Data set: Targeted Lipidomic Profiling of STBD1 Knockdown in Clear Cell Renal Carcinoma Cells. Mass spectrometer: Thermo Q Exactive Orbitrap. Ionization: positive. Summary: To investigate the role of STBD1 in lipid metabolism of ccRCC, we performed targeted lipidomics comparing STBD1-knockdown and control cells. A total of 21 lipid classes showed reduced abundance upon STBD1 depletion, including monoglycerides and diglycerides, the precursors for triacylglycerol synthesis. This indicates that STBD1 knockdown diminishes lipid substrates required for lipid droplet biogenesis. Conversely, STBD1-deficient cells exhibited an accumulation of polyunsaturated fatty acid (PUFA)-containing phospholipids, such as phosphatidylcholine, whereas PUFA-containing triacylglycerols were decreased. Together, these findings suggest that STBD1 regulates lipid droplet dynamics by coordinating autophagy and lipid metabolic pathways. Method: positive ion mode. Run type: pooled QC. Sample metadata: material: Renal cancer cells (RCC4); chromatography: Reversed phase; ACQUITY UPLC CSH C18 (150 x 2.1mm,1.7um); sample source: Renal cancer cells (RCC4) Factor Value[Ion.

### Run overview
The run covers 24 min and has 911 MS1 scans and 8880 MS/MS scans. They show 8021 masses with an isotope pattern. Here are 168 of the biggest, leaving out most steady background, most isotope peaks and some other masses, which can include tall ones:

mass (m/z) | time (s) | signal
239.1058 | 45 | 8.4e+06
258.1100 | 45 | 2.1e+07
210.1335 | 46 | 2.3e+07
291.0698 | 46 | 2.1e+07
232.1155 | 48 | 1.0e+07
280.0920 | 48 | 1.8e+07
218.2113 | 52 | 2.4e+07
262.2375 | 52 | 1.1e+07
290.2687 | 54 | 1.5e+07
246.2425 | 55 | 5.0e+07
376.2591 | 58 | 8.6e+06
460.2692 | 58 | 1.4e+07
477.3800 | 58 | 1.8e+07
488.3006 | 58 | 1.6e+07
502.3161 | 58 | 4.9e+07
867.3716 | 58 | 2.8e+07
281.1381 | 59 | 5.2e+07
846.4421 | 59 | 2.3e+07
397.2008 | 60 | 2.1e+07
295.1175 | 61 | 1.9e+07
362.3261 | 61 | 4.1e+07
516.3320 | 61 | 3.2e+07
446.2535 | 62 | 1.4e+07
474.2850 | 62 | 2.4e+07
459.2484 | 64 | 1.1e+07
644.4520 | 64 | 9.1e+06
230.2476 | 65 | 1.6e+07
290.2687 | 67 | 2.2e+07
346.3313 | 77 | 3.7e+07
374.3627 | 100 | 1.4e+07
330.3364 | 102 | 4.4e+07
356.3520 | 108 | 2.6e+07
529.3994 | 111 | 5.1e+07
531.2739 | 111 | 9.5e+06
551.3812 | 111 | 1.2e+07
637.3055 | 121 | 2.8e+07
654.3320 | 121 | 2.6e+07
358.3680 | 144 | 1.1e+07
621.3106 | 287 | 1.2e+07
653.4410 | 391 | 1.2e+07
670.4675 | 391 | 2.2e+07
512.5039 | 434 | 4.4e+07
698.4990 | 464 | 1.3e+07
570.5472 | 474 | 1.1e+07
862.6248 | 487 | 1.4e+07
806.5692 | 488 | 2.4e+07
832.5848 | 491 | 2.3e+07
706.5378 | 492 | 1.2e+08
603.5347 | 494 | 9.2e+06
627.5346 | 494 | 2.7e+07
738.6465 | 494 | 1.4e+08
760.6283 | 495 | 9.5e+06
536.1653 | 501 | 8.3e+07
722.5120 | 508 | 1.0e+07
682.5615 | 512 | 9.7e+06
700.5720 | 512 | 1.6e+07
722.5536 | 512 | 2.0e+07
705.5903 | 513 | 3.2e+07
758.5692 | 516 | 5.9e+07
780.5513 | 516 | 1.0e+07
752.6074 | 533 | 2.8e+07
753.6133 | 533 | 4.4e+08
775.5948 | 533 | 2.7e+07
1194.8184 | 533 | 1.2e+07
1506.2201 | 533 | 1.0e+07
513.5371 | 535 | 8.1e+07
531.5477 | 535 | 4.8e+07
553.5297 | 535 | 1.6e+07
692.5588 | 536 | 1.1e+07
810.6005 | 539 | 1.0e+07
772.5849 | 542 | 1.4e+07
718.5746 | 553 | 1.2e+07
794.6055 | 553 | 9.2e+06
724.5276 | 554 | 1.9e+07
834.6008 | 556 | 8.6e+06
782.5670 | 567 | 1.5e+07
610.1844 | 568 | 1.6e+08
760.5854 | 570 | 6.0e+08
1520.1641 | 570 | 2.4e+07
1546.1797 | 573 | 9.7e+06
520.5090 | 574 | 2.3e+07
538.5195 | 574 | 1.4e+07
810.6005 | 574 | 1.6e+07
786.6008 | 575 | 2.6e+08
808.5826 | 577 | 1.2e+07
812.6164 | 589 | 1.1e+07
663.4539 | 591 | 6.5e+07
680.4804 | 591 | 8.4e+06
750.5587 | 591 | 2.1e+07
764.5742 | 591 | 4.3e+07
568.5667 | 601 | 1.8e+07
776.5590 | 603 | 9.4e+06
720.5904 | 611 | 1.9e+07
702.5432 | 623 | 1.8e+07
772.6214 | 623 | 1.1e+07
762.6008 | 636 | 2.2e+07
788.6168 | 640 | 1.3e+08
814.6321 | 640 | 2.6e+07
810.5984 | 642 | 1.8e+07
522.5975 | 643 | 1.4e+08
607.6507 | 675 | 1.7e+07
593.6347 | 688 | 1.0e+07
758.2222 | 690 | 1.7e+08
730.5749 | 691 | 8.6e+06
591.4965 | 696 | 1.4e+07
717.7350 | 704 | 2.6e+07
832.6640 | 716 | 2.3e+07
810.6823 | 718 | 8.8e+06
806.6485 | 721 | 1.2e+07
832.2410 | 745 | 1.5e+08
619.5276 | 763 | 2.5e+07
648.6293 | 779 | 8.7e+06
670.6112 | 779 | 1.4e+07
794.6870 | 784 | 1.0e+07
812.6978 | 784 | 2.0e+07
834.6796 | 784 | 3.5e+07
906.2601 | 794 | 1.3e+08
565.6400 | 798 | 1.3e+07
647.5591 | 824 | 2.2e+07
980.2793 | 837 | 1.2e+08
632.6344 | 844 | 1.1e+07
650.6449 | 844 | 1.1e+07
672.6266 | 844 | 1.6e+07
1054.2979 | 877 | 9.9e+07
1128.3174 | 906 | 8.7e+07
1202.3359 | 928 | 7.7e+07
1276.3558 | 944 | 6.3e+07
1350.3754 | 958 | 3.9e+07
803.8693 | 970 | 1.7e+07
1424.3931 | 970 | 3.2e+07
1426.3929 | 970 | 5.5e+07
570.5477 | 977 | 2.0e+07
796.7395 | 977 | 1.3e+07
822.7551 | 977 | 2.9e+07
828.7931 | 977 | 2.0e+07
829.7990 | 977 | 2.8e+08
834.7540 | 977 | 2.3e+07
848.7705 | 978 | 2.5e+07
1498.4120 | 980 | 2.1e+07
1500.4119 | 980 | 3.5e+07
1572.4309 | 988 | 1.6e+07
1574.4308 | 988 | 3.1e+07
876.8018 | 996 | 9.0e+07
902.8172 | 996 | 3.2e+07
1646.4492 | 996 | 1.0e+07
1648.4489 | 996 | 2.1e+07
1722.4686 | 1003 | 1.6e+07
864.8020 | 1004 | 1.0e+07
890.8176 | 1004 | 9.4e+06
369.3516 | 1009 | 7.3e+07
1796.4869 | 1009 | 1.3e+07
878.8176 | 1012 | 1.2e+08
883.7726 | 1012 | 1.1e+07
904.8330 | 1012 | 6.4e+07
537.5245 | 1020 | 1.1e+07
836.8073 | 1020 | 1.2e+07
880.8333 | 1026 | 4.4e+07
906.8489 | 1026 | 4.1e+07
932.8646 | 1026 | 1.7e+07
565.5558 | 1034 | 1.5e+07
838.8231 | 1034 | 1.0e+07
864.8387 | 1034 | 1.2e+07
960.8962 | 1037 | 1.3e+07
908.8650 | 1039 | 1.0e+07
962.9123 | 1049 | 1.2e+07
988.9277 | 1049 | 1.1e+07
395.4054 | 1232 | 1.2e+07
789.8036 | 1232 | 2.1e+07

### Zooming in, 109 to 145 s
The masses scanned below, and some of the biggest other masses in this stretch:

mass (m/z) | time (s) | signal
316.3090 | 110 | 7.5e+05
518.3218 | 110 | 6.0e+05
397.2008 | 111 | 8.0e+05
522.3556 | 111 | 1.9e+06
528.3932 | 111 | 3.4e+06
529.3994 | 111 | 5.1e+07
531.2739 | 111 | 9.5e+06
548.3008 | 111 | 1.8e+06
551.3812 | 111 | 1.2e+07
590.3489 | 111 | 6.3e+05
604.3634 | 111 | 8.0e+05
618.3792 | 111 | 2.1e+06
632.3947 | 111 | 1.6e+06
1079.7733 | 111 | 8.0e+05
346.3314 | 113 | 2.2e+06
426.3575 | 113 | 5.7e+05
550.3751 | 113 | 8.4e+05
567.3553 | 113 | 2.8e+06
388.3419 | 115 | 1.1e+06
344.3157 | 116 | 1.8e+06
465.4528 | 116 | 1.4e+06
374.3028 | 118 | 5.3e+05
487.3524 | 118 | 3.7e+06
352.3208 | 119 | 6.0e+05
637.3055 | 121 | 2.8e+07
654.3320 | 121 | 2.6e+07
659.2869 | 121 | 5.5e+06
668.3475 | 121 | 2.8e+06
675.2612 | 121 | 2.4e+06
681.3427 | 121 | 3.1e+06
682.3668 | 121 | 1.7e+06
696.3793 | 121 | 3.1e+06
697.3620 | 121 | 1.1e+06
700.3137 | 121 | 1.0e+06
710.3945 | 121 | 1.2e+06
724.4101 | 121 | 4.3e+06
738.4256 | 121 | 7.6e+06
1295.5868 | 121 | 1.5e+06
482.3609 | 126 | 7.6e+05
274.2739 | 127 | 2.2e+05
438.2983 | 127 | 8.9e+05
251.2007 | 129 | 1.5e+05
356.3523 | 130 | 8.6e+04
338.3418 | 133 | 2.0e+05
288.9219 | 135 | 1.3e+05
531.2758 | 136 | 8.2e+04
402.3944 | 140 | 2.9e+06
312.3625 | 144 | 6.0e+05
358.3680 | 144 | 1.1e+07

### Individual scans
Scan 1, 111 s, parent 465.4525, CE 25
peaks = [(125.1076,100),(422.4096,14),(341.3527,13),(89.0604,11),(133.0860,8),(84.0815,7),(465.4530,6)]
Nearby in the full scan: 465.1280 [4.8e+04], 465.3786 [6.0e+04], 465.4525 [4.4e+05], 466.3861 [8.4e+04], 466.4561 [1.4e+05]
Low-mass fragments fit 125.1076 C7H13N2+, 89.0604 C4H9O2+, 84.0815 C5H10N+. Candidate ion formulas, none certain: C28H57N4O+, score 0.15. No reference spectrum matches.

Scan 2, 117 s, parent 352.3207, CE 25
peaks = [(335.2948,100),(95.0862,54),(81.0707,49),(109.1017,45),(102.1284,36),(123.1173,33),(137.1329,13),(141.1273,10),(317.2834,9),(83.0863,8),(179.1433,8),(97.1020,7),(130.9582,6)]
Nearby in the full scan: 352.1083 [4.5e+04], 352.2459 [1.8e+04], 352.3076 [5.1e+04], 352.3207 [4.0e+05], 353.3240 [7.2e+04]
Composition C22H42NO2+; not identified further. Likely class: Fatty Acyls.
Fragment ions:
m/z 81.0707 C6H9+
m/z 83.0863 C6H11+
m/z 95.0862 C7H11+
m/z 97.1020 C7H13+
m/z 109.1017 C8H13+
m/z 123.1173 C9H15+
m/z 137.1329 C10H17+
m/z 141.1273 C9H17O+
m/z 179.1433 C12H19O+ (loss of C10H23NO)

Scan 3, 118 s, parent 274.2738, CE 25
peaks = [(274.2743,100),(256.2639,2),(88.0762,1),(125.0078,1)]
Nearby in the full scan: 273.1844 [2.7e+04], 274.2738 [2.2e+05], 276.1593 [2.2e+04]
Composition C16H36NO2+; not identified further.
Fragment ions:
m/z 88.0762 C4H10NO+ (loss of C12H26O)
m/z 256.2639 C16H34NO+ (loss of H2O)
m/z 274.2743 C16H36NO2+ precursor

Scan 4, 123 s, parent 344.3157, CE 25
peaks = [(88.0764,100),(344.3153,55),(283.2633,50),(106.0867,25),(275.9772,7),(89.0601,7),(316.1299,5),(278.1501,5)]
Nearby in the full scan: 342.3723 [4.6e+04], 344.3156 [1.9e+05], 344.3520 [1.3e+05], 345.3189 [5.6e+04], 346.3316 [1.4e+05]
Tentatively N,N-bis(2-hydroxyethyl)hexadecanamide, CCCCCCCCCCCCCCCC(=O)N(CCO)CCO or a related isomer (C20H41NO3, [M+H]+). Likely class: Fatty Acyls.
Fragment ions:
m/z 88.0764 C4H10NO+
m/z 106.0867 C4H12NO2+
m/z 344.3153 C20H42NO3+ precursor

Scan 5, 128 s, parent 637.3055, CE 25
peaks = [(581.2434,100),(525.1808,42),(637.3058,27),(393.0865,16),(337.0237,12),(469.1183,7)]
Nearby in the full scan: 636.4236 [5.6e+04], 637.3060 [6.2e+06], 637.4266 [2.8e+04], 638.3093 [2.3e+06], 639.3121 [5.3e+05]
Ion formula probably C33H51O8P2+. Another ion of the same compound would help confirm this.

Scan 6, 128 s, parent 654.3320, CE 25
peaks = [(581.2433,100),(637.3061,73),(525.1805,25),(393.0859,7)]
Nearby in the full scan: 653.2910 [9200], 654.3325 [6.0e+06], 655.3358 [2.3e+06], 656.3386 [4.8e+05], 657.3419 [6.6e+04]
Elutes with scan 5, and the two masses fit one molecule, C33H50O8P2, as [M+H]+ there and [M+NH4]+ here. That would make the ion C33H54NO8P2+.

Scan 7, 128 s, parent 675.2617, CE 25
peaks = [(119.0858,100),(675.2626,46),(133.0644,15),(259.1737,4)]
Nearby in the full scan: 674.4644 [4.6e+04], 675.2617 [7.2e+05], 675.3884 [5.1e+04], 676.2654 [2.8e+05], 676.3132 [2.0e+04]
Elutes with scan 5, and together they fit one molecule, C33H50O8P2, as [M+H]+ there and [M+K]+ here. Tentatively CC(C)(C)c1ccc(OP2(=O)OCC3(CO2)COP(=O)(Oc2ccc(C(C)(C)C)cc2C(C)(C)C)OC3)c(C(C)(C)C)c1 (C33H50O8P2, [M+K]+). Another ion of the same compound would help confirm this.
Fragment ions:
m/z 119.0858 C9H11+
m/z 675.2626 C33H50KO8P2+ precursor

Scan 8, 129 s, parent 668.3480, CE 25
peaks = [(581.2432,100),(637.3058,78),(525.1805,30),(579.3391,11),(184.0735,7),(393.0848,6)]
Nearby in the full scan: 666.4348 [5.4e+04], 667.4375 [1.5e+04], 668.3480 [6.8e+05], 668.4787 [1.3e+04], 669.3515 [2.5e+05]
Candidate ion formulas, none certain: C34H54NO10S+, score 0.09. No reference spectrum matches.

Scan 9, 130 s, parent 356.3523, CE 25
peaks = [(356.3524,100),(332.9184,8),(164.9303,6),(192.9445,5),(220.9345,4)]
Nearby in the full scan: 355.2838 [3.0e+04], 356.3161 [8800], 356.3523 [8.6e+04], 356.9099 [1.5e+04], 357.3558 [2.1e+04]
Ion formula probably C22H46NO2+.

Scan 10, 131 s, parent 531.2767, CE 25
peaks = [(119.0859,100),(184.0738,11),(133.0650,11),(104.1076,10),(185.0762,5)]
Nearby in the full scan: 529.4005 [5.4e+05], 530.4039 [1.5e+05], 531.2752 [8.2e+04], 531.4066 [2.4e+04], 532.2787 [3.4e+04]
Low-mass fragments fit 133.0650 C9H9O+, 119.0859 C9H11+, 104.1076 C5H14NO+. No formula scored well. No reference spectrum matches.

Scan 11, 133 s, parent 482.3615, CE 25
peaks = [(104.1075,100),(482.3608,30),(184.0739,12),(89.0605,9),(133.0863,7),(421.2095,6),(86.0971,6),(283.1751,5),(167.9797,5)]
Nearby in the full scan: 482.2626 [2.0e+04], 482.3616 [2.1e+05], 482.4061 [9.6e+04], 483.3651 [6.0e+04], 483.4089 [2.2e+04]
Tentatively the lipid LPC O-16:0 (C24H52NO6P, [M+H]+).
Fragment ions:
m/z 86.0971 C5H12N+
m/z 104.1075 C5H14NO+
m/z 184.0739 C5H15NO4P+
m/z 482.3608 C24H53NO6P+ precursor

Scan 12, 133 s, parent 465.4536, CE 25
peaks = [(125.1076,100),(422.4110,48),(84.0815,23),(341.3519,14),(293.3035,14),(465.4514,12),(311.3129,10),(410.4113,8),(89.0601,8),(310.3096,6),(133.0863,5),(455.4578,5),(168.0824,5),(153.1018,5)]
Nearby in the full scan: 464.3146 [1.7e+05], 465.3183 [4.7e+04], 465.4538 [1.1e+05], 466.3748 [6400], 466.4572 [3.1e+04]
Low-mass fragments fit 133.0863 C6H13O3+, 125.1076 C7H13N2+, 89.0601 C4H9O2+, 84.0815 C5H10N+. No formula scored well. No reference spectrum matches.

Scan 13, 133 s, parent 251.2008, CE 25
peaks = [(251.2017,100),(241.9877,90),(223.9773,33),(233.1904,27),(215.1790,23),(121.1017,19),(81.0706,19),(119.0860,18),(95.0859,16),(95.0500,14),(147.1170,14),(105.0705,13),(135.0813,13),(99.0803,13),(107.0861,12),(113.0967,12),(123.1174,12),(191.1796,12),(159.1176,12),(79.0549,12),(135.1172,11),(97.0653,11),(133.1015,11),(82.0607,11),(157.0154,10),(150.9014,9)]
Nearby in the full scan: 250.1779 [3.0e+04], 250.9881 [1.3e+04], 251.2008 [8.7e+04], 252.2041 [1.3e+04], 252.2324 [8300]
Composition C16H27O2+; not identified further.
Fragment ions:
m/z 79.0549 C6H7+ (loss of C10H20O2)
m/z 81.0706 C6H9+ (loss of C10H18O2)
m/z 95.0500 C6H7O+ (loss of C10H20O)
m/z 95.0859 C7H11+ (loss of C9H16O2)
m/z 97.0653 C6H9O+ (loss of C10H18O)
m/z 99.0803 C6H11O+ (loss of C10H16O)
m/z 105.0705 C8H9+ (loss of C8H18O2)
m/z 107.0861 C8H11+ (loss of C8H16O2)
m/z 113.0967 C7H13O+ (loss of C9H14O)
m/z 119.0860 C9H11+ (loss of C7H16O2)
m/z 121.1017 C9H13+ (loss of C7H14O2)
m/z 123.1174 C9H15+ (loss of C7H12O2)
m/z 133.1015 C10H13+ (loss of C6H14O2)
m/z 135.0813 C9H11O+ (loss of C7H16O)
m/z 135.1172 C10H15+ (loss of C6H12O2)
m/z 147.1170 C11H15+ (loss of C5H12O2)
m/z 191.1796 C14H23+ (loss of C2H4O2)
m/z 233.1904 C16H25O+ (loss of H2O)
m/z 251.2017 C16H27O2+ precursor

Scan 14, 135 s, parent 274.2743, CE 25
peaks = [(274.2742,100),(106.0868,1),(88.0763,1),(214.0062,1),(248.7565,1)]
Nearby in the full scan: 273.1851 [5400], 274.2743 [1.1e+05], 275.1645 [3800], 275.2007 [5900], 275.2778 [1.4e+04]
Composition C16H36NO2+; not identified further.
Fragment ions:
m/z 88.0763 C4H10NO+ (loss of C12H26O)
m/z 106.0868 C4H12NO2+ (loss of C12H24)
m/z 274.2742 C16H36NO2+ precursor

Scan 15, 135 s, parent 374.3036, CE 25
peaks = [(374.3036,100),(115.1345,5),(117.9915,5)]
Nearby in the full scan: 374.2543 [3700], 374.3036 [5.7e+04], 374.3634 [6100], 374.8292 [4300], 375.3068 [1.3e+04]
Composition C22H41NNaO2+; not identified further. Another ion of the same compound would help confirm this.

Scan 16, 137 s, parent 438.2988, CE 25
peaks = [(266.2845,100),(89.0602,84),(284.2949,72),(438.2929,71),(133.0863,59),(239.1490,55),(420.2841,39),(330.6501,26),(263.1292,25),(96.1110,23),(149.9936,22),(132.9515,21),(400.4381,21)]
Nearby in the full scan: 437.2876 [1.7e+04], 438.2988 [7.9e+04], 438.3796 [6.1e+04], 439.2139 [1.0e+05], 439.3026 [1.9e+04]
Composition C21H45NO6P+; not identified further. The spectrum may be mixed.

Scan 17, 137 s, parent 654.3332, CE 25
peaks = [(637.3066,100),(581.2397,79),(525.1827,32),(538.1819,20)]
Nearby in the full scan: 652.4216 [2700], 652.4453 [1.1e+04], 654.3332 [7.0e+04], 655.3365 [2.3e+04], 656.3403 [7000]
Appears at about the same time as scan 7, and the two masses fit one molecule, C33H50O8P2, as [M+K]+ there and [M+NH4]+ here. Tentatively CC(C)(C)c1ccc(OP2(=O)OCC3(CO2)COP(=O)(Oc2ccc(C(C)(C)C)cc2C(C)(C)C)OC3)c(C(C)(C)C)c1 (C33H50O8P2, [M+NH4]+). This scan alone may not settle the call.
Structure candidates for C33H50O8P2 [M+NH4]+, most likely first:
CC(C)(C)c1ccc(OP2(=O)OCC3(CO2)COP(=O)(Oc2ccc(C(C)(C)C)cc2C(C)(C)C)OC3)c(C(C)(C)C)c1, p=0.58
none of these, p=0.42
Fragment ions:
m/z 525.1827 C25H35O8P2+ (loss of C8H19N)
m/z 637.3066 C33H51O8P2+ (loss of NH3)

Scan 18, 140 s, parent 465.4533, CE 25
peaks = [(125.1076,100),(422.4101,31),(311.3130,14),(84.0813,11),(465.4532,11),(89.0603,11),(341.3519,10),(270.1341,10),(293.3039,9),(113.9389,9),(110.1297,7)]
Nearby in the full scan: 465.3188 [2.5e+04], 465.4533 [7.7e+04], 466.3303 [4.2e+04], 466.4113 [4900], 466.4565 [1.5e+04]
Low-mass fragments fit 125.1076 C7H13N2+, 89.0603 C4H9O2+, 84.0813 C5H10N+. No formula scored well. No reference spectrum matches.

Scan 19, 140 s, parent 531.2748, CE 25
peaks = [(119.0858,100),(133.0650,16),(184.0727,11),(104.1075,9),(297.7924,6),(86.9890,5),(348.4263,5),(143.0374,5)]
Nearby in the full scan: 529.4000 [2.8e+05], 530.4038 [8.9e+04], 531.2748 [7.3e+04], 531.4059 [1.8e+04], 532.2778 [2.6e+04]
Low-mass fragments fit 133.0650 C9H9O+, 119.0858 C9H11+, 104.1075 C5H14NO+. No formula scored well. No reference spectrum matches.

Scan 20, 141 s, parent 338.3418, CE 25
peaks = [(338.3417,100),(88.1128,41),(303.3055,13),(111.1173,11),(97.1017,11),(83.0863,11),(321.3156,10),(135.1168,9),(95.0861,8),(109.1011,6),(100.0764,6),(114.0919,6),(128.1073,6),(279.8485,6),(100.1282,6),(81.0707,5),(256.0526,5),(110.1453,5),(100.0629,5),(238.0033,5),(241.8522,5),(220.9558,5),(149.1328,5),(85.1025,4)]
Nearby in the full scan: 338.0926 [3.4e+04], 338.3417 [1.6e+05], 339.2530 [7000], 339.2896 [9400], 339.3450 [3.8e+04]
Likely the lipid FA 22:1 amide (C22H43NO, [M+H]+).
Fragment ions:
m/z 81.0707 C6H9+
m/z 83.0863 C6H11+
m/z 85.1025 C6H13+
m/z 88.1128 C5H14N+
m/z 95.0861 C7H11+
m/z 97.1017 C7H13+
m/z 100.0764 C5H10NO+
m/z 109.1011 C8H13+
m/z 111.1173 C8H15+
m/z 114.0919 C6H12NO+
m/z 128.1073 C7H14NO+
m/z 135.1168 C10H15+
m/z 149.1328 C11H17+
m/z 303.3055 C22H39+ (loss of H2O + NH3)
m/z 338.3417 C22H44NO+ precursor

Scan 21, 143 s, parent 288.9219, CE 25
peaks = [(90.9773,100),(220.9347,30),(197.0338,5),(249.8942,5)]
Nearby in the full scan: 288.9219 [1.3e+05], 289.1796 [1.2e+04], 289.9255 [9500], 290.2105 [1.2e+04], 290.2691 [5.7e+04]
Likely inorganic or metal-containing ion.

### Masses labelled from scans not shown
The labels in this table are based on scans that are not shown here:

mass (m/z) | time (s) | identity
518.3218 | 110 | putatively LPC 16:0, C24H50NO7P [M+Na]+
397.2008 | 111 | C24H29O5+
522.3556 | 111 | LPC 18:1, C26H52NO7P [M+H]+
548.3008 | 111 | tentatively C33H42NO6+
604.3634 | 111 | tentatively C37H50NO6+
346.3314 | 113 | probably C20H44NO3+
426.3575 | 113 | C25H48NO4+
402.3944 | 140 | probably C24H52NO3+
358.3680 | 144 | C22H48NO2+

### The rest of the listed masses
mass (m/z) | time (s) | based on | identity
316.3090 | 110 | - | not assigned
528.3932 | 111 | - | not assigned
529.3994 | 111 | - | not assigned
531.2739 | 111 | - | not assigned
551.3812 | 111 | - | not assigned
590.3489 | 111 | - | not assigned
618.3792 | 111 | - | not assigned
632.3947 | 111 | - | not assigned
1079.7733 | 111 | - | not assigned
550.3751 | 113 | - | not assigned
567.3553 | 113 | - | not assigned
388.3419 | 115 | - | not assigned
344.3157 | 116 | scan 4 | tentatively N,N-bis(2-hydroxyethyl)hexadecanamide or an isomer, C20H41NO3 [M+H]+, usually a lab contaminant
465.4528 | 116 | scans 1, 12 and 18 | not assigned
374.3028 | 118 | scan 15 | probably C22H41NNaO2+
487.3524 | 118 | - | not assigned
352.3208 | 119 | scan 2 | C22H42NO2+
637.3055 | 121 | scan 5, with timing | probably [M+H]+ of the molecule that gives 654.3320 (C33H50O8P2), usually a lab contaminant
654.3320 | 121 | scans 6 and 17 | tentatively CC(C)(C)c1ccc(OP2(=O)OCC3(CO2)COP(=O)(Oc2ccc(C(C)(C)C)cc2C(C)(C)C)OC3)c(C(C)(C)C)c1, C33H50O8P2 [M+NH4]+, usually a lab contaminant
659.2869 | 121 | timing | probably [M+Na]+ of the molecule that gives 654.3320 (C33H50O8P2), usually a lab contaminant
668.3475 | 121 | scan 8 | not assigned
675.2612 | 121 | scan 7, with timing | probably [M+K]+ of the molecule that gives 654.3320 (C33H50O8P2), usually a lab contaminant
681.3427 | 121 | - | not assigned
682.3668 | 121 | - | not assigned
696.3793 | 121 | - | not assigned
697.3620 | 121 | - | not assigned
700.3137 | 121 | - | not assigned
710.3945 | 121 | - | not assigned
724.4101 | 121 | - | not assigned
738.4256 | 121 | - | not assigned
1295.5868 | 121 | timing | probably [2M+Na]+ of the molecule that gives 654.3320 (C33H50O8P2), usually a lab contaminant
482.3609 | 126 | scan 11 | tentatively LPC O-16:0, C24H52NO6P [M+H]+
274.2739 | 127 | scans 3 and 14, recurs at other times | C16H36NO2+ (perhaps background, or a peak's tail)
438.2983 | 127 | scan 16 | probably C21H45NO6P+ (the spectrum may be mixed)
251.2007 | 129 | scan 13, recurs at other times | C16H27O2+ (perhaps background, or a peak's tail)
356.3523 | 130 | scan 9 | tentatively C22H46NO2+
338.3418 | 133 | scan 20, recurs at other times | likely FA 22:1 amide, C22H43NO [M+H]+, usually a lab contaminant (perhaps background, or a peak's tail)
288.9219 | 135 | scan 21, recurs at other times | probably an inorganic or metal-containing ion (perhaps background, or a peak's tail)
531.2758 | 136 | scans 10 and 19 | not assigned
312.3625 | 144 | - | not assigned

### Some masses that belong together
- At 121 s, 5 masses probably come from one molecule, tentatively CC(C)(C)c1ccc(OP2(=O)OCC3(CO2)COP(=O)(Oc2ccc(C(C)(C)C)cc2C(C)(C)C)OC3)c(C(C)(C)C)c1 (C33H50O8P2), usually a lab contaminant: 654.3320 [M+NH4]+, 637.3055 [M+H]+, 659.2869 [M+Na]+, 675.2612 [M+K]+ and 1295.5868 [2M+Na]+.